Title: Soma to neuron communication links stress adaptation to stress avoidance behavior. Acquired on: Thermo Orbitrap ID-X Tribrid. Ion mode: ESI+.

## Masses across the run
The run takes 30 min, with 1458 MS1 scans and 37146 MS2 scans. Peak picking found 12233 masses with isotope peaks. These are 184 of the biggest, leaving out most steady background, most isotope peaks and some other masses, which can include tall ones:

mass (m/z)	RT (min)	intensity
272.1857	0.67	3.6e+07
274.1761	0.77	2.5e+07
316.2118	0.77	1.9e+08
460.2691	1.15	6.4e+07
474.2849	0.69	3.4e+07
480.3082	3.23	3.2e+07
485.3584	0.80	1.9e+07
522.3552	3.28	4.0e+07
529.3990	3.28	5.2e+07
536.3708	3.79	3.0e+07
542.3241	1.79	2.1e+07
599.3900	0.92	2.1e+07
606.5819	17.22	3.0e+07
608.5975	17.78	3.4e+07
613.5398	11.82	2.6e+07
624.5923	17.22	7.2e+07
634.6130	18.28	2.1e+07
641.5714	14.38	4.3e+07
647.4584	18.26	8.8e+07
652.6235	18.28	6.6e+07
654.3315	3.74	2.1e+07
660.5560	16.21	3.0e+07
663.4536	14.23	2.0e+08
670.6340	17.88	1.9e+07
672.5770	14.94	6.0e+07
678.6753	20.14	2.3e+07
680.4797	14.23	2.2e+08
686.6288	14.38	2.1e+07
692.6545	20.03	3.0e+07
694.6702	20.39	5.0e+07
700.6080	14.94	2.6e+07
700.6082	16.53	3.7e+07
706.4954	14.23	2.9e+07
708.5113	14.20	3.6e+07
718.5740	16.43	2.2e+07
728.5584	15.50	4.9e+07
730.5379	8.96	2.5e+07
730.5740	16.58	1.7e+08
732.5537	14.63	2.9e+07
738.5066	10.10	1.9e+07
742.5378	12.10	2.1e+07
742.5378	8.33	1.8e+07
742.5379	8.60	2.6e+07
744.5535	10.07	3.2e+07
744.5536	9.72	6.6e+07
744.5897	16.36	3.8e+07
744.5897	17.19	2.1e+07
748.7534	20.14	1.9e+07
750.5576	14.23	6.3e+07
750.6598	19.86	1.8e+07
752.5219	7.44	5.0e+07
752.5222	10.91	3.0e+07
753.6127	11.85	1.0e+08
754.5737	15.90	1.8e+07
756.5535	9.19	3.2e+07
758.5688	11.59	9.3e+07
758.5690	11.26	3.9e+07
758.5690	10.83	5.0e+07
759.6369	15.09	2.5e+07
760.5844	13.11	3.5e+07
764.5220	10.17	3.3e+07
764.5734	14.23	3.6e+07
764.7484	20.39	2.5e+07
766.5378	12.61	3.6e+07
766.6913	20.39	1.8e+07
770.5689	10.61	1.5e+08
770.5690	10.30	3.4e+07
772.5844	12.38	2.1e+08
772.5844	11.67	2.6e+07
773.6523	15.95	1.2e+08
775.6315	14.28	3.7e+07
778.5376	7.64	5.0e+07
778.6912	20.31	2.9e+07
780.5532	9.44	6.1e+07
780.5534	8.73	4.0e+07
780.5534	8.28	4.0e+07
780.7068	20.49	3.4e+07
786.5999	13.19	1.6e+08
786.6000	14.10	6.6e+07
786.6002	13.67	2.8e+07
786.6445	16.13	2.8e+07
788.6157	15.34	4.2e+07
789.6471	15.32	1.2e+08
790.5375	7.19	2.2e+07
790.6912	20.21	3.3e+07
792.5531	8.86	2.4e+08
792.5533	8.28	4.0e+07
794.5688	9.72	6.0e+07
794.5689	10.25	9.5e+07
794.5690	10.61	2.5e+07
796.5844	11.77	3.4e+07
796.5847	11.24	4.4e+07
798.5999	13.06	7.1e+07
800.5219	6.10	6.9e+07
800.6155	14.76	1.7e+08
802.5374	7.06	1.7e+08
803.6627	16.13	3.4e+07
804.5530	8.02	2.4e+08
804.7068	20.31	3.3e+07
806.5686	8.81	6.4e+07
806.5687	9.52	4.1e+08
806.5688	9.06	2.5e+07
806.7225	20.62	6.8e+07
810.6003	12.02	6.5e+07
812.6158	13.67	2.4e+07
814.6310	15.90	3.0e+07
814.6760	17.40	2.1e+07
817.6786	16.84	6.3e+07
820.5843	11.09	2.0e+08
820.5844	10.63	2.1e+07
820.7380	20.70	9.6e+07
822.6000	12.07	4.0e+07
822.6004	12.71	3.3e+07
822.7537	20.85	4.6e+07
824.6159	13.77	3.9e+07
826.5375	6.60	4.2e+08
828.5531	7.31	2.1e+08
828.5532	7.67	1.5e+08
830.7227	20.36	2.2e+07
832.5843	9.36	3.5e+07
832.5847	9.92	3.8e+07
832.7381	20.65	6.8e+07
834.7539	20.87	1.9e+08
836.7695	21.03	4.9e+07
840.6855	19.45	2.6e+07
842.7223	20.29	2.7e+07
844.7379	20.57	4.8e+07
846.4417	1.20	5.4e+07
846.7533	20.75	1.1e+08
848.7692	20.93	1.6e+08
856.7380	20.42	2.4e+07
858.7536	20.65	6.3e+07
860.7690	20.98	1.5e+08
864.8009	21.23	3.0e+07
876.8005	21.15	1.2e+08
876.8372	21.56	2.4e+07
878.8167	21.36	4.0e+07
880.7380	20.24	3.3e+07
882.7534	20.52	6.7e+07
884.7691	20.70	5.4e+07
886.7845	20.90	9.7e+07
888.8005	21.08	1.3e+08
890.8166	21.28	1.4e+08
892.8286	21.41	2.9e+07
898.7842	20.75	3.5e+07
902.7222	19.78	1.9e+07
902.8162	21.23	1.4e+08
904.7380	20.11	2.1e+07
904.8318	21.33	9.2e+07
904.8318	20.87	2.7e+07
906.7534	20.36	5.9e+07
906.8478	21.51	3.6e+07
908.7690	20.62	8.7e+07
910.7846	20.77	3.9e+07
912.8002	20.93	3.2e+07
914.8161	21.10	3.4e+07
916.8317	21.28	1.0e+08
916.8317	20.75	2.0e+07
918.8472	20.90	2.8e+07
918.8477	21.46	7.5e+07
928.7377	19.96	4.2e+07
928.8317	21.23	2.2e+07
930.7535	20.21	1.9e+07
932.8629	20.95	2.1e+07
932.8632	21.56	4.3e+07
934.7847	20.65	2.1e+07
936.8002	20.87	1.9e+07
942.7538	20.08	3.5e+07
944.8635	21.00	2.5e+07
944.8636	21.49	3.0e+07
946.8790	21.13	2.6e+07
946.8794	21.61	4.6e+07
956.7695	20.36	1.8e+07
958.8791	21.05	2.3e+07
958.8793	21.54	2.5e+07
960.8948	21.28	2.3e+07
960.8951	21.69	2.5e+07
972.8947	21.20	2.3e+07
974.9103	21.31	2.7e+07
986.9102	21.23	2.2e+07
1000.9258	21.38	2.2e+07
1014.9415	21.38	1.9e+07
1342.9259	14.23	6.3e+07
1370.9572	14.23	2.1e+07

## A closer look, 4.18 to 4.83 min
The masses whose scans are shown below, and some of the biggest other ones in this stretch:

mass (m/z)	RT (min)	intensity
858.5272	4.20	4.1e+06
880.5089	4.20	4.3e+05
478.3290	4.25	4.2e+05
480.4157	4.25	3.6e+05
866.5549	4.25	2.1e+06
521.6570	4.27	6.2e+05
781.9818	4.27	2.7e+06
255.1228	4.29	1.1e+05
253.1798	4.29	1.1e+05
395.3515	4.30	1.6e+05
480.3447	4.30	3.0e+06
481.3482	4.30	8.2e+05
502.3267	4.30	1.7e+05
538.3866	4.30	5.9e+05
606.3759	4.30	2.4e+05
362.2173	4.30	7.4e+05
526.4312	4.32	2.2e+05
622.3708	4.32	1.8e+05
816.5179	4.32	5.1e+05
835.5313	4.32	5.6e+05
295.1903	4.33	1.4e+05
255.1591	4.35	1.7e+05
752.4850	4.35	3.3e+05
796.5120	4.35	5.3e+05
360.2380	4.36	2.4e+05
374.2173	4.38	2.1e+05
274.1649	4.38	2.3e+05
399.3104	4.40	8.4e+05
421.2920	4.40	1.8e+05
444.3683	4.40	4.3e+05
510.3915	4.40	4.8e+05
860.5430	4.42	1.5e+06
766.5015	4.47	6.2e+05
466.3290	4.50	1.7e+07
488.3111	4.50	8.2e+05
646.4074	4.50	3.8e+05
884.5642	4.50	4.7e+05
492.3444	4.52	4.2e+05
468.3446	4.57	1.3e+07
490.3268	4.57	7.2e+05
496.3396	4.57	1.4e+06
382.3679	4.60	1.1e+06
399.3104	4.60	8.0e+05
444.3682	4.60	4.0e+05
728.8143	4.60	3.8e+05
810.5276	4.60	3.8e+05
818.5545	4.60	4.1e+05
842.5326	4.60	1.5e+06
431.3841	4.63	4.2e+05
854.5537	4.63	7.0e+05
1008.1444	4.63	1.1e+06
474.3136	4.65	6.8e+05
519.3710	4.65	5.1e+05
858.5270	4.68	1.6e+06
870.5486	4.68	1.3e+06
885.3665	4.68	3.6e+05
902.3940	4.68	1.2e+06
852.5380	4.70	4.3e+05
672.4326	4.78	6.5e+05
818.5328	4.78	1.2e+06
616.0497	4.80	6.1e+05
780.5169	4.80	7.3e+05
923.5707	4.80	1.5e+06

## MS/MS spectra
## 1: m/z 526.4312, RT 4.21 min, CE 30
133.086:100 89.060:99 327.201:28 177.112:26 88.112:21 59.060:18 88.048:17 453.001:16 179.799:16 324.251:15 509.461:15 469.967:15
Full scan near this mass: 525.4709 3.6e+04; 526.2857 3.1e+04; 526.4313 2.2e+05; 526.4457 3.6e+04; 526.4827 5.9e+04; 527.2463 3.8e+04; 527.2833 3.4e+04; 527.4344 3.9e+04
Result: Composition C27H60NO8+; not identified further. (p = 0.94). Likely class: Organooxygen compounds.
Peaks:
- 327.201 C14H31O8+ (C13H29N lost)

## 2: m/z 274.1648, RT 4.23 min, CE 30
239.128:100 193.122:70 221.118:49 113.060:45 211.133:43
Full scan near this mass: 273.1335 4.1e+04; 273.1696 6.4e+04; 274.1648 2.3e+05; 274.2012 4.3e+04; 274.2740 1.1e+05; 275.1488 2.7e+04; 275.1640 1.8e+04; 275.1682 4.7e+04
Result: Composition C13H24NO5+; not identified further. (p = 0.98).
Peaks:
- 239.128 C13H19O4+ (H2O + NH3 lost)
- 221.118 C13H17O3+ (2 H2O + NH3 lost)
- 211.133 C12H19O3+ (CH5NO2 lost)
- 193.122 C12H17O2+
- 113.060 C6H9O2+ (C7H15NO3 lost)

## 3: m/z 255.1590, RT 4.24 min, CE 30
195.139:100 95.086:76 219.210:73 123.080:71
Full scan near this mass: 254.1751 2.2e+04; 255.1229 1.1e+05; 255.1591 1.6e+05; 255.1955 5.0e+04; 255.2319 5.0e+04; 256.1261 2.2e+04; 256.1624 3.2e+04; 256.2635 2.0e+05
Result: Composition C14H23O4+; not identified further. (p = 0.92).
Peaks:
- 195.139 C12H19O2+ (C2H4O2 lost)
- 123.080 C8H11O+ (C6H12O3 lost)
- 95.086 C7H11+ (C7H12O4 lost)

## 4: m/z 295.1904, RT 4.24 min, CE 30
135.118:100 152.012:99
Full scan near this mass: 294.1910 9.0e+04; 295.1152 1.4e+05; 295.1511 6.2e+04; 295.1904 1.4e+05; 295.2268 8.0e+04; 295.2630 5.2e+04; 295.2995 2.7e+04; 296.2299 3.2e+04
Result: Tentative composition C17H27O4+. A better scan would help confirm this. The spectrum may be mixed.

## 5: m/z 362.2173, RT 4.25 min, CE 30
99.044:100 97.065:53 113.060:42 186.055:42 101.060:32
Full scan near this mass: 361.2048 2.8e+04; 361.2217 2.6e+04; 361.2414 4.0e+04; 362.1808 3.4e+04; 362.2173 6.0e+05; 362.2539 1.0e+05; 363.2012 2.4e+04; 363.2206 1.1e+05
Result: Tentative composition C17H32NO7+. (p = 0.71).
Peaks:
- 186.055 C11H8NO2+
- 113.060 C6H9O2+
- 101.060 C5H9O2+
- 99.044 C5H7O2+
- 97.065 C6H9O+

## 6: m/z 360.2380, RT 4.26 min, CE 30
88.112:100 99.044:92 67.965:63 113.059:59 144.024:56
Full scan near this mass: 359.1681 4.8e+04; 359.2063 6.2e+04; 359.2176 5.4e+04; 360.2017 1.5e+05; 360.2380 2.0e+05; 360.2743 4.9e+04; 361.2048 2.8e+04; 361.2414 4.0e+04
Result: Tentative composition C18H34NO6+. A better scan would help confirm this. (p = 0.90) The spectrum may be mixed.
Peaks:
- 113.059 C6H9O2+
- 99.044 C5H7O2+
- 88.112 C5H14N+

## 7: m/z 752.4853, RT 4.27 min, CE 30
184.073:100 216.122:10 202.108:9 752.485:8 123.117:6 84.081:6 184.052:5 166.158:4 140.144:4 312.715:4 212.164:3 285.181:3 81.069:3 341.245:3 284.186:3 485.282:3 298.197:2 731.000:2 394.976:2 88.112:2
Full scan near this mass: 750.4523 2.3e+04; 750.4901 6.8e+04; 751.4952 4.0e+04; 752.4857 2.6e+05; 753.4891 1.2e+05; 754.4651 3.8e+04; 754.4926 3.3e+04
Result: Tentative composition C41H71NO9P+. Another ion of the same compound would help confirm this. (p = 0.54).
Peaks:
- 752.485 C41H71NO9P+ (precursor)
- 216.122 C10H18NO4+
- 202.108 C9H16NO4+
- 184.073 C5H15NO4P+
- 166.158 C11H20N+
- 140.144 C9H18N+
- 123.117 C9H15+
- 84.081 C5H10N+

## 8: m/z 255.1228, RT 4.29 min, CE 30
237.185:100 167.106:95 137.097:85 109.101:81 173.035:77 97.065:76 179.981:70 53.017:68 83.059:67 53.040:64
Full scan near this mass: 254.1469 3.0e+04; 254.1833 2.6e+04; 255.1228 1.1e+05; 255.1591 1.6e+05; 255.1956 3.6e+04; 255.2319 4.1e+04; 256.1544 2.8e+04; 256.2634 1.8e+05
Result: Tentative composition C13H19O5+. Another ion of the same compound would help confirm this. Some main peaks are unassigned, so the spectrum may be mixed. The spectrum may be mixed.

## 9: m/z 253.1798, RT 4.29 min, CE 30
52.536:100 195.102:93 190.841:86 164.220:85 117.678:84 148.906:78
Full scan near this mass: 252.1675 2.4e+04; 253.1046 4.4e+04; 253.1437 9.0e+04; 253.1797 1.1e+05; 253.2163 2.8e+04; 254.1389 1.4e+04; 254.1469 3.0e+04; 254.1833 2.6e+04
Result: Tentative composition C15H25O3+. Some main peaks are unassigned, so the spectrum may be mixed. The spectrum may be mixed.

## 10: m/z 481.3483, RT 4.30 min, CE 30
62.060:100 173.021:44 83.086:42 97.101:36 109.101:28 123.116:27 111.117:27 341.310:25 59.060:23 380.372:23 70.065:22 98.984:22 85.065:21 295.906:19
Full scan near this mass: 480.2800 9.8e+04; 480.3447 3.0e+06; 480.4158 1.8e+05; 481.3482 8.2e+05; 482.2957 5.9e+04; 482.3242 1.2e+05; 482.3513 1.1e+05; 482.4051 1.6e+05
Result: Likely the lipid LPE O-19:1 (C24H50NO6P, [M+H]+). The selected precursor is its M+1 isotope peak. (p = 0.74)

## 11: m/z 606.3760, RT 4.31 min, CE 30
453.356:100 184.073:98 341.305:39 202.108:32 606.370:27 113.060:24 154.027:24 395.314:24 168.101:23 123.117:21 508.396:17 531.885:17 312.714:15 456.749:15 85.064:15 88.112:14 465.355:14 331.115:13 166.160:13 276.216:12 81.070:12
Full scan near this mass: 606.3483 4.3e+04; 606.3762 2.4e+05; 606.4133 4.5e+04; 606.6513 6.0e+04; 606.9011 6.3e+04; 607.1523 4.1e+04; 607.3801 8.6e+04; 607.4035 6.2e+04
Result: Tentative composition C30H57NO9P+. This spectrum alone may not be enough to confirm it. (p = 0.82) The spectrum may be mixed.
Peaks:
- 606.370 C30H57NO9P+ (precursor)
- 465.355 C28H49O5+ (C2H8NO4P lost)
- 453.356 C27H49O5+ (C3H8NO4P lost)
- 395.314 C24H43O4+
- 341.305 C21H41O3+
- 331.115 C11H24O9P+
- 276.216 C14H30NO4+
- 184.073 C5H15NO4P+
- 168.101 C9H14NO2+
- 166.160 C11H20N+
- 154.027 C3H9NO4P+
- 123.117 C9H15+
- 113.060 C6H9O2+
- 88.112 C5H14N+
- 85.064 C5H9O+
- 81.070 C6H9+

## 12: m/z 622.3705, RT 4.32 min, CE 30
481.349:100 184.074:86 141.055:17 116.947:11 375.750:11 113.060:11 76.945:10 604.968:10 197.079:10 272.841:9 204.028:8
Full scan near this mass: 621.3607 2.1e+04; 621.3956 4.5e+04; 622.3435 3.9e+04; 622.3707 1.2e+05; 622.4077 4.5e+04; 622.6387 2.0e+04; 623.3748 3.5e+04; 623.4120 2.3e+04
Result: Composition C30H57NO10P+; not identified further.

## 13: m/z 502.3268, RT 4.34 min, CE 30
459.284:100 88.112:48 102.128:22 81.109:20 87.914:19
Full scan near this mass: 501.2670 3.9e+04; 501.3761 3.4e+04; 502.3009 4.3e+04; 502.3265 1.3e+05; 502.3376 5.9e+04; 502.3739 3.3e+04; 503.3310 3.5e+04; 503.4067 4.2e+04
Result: Tentative composition C24H50NNaO6P+. (p = 0.54) The spectrum may be mixed.
Peaks:
- 459.284 C22H45NaO6P+ (C2H5N lost)
- 102.128 C6H16N+
- 88.112 C5H14N+

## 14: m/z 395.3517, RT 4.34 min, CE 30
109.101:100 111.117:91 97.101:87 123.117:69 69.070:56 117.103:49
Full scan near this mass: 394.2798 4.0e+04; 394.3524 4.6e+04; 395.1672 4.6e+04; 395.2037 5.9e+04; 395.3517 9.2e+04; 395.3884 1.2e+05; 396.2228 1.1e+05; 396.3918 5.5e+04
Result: Tentative composition C25H47O3+. (p = 0.69) The spectrum may be mixed.
Peaks:
- 123.117 C9H15+
- 111.117 C8H15+
- 109.101 C8H13+
- 97.101 C7H13+
- 69.070 C5H9+

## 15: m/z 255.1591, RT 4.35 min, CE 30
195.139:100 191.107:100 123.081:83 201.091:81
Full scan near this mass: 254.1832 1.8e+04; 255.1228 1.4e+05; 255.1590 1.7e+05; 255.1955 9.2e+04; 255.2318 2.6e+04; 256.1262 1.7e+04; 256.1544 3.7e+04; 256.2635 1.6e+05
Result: Tentative composition C14H23O4+. (p = 0.76) The spectrum may be mixed.
Candidates for C14H22O4 [M+H]+, with the chance of each:
- C=C(CCC1COC2OCCCC12)C(=O)OCC, p=0.09
- dimethyl (2E,4E)-3,4-dipropylhexa-2,4-dienedioate, CCCC(=CC(=O)OC)C(=CC(=O)OC)CCC, p=0.06
- other, p=0.85
Peaks:
- 195.139 C12H19O2+ (C2H4O2 lost)
- 191.107 C12H15O2+
- 123.081 C8H11O+ (C6H12O3 lost)

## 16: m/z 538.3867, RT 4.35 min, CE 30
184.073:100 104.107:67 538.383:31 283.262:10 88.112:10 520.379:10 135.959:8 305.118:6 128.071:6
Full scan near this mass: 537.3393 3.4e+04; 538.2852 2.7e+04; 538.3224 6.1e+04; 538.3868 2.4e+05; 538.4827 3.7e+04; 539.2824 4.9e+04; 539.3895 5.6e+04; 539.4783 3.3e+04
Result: Lipid: LPC 19:0 (C27H56NO7P, [M+H]+). The spectrum gives chain length, not branching or attachment site.
Peaks:
- 538.383 C27H57NO7P+ (precursor)
- 283.262 C18H35O2+
- 184.073 C5H15NO4P+
- 128.071 C6H10NO2+
- 104.107 C5H14NO+
- 88.112 C5H14N+

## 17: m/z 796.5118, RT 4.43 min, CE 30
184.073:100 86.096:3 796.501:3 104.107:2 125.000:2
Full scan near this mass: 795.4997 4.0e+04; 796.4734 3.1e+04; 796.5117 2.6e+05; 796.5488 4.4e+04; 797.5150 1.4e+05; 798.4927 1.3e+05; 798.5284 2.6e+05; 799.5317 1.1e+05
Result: Composition C43H75NO10P+; not identified further. (p = 0.98). Likely class: Glycerophospholipids.
Candidates for C43H75NO10P [M]+, with the chance of each:
- CCCc1cc(C)c(CCCCCCCCC(=O)OCC(COP(=O)(O)OCC[N+](C)(C)C)OC(=O)CCCCCCCCc2oc(CCC)c(C)c2C)o1 (in silico), p=0.06
- CCCc1cc(C)c(CCCCCCCCC(=O)OC(COC(=O)CCCCCCCCc2oc(CCC)c(C)c2C)COP(=O)(O)OCC[N+](C)(C)C)o1 (in silico), p=0.05
- other, p=0.89
Peaks:
- 184.073 C5H15NO4P+

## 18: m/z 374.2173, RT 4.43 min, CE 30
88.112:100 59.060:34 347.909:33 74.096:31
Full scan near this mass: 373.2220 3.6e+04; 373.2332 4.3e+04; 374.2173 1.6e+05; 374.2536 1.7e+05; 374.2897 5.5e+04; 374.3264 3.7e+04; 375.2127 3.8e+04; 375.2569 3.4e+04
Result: Tentative composition C18H32NO7+. A better scan would help confirm this. (p = 0.83) The spectrum may be mixed.
Peaks:
- 88.112 C5H14N+
- 74.096 C4H12N+

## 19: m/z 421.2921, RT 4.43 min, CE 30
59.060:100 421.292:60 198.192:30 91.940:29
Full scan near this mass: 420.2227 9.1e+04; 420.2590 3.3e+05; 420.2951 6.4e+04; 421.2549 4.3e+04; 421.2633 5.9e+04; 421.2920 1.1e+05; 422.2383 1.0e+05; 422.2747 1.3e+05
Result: Tentative composition C23H42NaO5+. Another ion of the same compound would help confirm this. Some main peaks are unassigned, so the spectrum may be mixed. The spectrum may be mixed.

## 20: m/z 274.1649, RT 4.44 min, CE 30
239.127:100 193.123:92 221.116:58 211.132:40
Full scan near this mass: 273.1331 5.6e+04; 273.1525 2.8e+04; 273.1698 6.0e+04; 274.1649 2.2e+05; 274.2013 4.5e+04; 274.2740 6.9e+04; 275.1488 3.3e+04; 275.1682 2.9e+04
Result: Likely formula C13H20O5 ([M+NH4]+, ion C13H24NO5+). (p = 0.98).
Peaks:
- 239.127 C13H19O4+ (H2O + NH3 lost)
- 221.116 C13H17O3+ (2 H2O + NH3 lost)
- 211.132 C12H19O3+ (CH5NO2 lost)

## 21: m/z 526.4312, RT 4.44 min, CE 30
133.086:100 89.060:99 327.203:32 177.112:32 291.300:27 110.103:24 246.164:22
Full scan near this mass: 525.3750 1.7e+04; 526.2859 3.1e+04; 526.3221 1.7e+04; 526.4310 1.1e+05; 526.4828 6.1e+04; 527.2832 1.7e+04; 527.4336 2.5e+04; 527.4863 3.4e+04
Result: Likely formula C27H56O8 ([M+NH4]+, ion C27H60NO8+). (p = 0.96). Likely class: Organooxygen compounds.
Candidates for C27H56O8 [M+NH4]+, with the chance of each:
- CCCCCCCCCCCCCOCCOCCOCCOCCOCCOCCOCCO, p=0.19
- CCCCCCCCCCCC(C)OCCOCCOCCOCCOCCOCCOCCO (in silico), p=0.10
- other, p=0.71

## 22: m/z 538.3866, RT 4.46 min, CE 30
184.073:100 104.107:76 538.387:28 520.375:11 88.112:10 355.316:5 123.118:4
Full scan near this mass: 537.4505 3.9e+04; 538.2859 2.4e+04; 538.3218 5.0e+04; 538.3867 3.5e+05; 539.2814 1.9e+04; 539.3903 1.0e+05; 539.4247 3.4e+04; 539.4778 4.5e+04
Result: LPC 19:0, C27H56NO7P, [M+H]+; lysophosphatidylcholine by its class-specific fragments. Branching and the place of the chain on the backbone are not determined.
Peaks:
- 538.387 C27H57NO7P+ (precursor)
- 520.375 C27H55NO6P+ (H2O lost)
- 184.073 C5H15NO4P+
- 123.118 C9H15+
- 104.107 C5H14NO+
- 88.112 C5H14N+

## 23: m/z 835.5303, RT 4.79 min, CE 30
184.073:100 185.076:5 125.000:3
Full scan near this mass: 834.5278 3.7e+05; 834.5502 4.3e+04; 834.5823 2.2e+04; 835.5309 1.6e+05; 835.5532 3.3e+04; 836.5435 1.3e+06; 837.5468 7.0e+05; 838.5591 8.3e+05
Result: Tentative composition C46H77NO10P+. The selected precursor is its M+1 isotope peak. (p = 0.74)

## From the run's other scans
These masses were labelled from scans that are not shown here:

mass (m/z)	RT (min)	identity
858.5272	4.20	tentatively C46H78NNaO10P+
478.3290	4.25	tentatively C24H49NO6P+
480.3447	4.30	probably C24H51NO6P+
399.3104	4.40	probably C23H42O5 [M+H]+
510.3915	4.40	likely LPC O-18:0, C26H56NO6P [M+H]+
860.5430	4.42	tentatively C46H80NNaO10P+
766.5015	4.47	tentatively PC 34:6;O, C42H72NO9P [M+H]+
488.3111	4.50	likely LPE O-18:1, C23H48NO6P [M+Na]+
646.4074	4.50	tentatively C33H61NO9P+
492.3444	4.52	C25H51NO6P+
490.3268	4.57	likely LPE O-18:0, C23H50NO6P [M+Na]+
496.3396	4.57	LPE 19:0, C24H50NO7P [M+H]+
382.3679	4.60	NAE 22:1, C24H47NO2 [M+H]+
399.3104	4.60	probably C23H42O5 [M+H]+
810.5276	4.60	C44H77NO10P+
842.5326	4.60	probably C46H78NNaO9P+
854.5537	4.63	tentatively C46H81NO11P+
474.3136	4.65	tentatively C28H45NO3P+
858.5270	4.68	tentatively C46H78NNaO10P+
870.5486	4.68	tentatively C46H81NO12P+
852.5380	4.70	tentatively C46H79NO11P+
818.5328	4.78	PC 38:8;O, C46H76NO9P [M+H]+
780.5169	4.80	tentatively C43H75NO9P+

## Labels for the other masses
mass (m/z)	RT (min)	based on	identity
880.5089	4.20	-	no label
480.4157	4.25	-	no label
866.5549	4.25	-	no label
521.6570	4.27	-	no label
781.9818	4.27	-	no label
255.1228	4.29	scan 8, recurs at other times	tentatively C13H19O5+ (the spectrum may be mixed) (perhaps background, or a peak's tail)
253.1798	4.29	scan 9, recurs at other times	tentatively C15H25O3+ (the spectrum may be mixed) (perhaps background, or a peak's tail)
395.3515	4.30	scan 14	tentatively C25H47O3+ (the spectrum may be mixed)
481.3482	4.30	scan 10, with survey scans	probably an isotope peak of 480.3447
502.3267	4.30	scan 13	tentatively C24H50NNaO6P+ (the spectrum may be mixed)
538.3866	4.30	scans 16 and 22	LPC 19:0, C27H56NO7P [M+H]+
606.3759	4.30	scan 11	tentatively C30H57NO9P+ (the spectrum may be mixed)
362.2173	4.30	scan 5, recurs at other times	tentatively C17H32NO7+ (perhaps background, or a peak's tail)
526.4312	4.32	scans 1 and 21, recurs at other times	probably C27H56O8 [M+NH4]+ (perhaps background, or a peak's tail)
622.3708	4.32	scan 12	probably C30H57NO10P+
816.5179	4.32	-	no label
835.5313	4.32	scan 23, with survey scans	probably an isotope peak of 834.5278
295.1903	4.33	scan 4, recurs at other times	tentatively C17H27O4+ (the spectrum may be mixed) (perhaps background, or a peak's tail)
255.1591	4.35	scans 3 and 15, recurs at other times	C14H23O4+ (perhaps background, or a peak's tail)
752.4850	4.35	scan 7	tentatively C41H71NO9P+
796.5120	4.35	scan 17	C43H75NO10P+
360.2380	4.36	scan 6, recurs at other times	tentatively C18H34NO6+ (the spectrum may be mixed) (perhaps background, or a peak's tail)
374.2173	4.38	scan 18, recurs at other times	tentatively C18H32NO7+ (the spectrum may be mixed) (perhaps background, or a peak's tail)
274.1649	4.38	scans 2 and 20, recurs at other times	probably C13H20O5 [M+NH4]+ (perhaps background, or a peak's tail)
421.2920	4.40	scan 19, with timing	probably [M+Na]+ of the molecule that gives 399.3104 (C23H42O5)
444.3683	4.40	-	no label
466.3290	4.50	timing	probably [M+H]+ of the molecule that gives 488.3111 (likely LPE O-18:1)
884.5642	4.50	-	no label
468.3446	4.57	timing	probably [M+H]+ of the molecule that gives 490.3268 (likely LPE O-18:0)
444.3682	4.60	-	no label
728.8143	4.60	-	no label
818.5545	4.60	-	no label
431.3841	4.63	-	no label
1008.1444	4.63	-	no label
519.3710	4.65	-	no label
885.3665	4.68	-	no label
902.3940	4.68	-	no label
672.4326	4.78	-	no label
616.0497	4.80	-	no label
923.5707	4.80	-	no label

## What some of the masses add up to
- At 4.40 min, 2 masses probably come from one molecule, C23H42O5: 399.3104 [M+H]+ and 421.2920 [M+Na]+.
- At 4.50 min, 2 masses probably come from one molecule, likely LPE O-18:1 (C23H48NO6P): 488.3111 [M+Na]+ and 466.3290 [M+H]+.
- At 4.57 min, 2 masses probably come from one molecule, likely LPE O-18:0 (C23H50NO6P): 490.3268 [M+Na]+ and 468.3446 [M+H]+.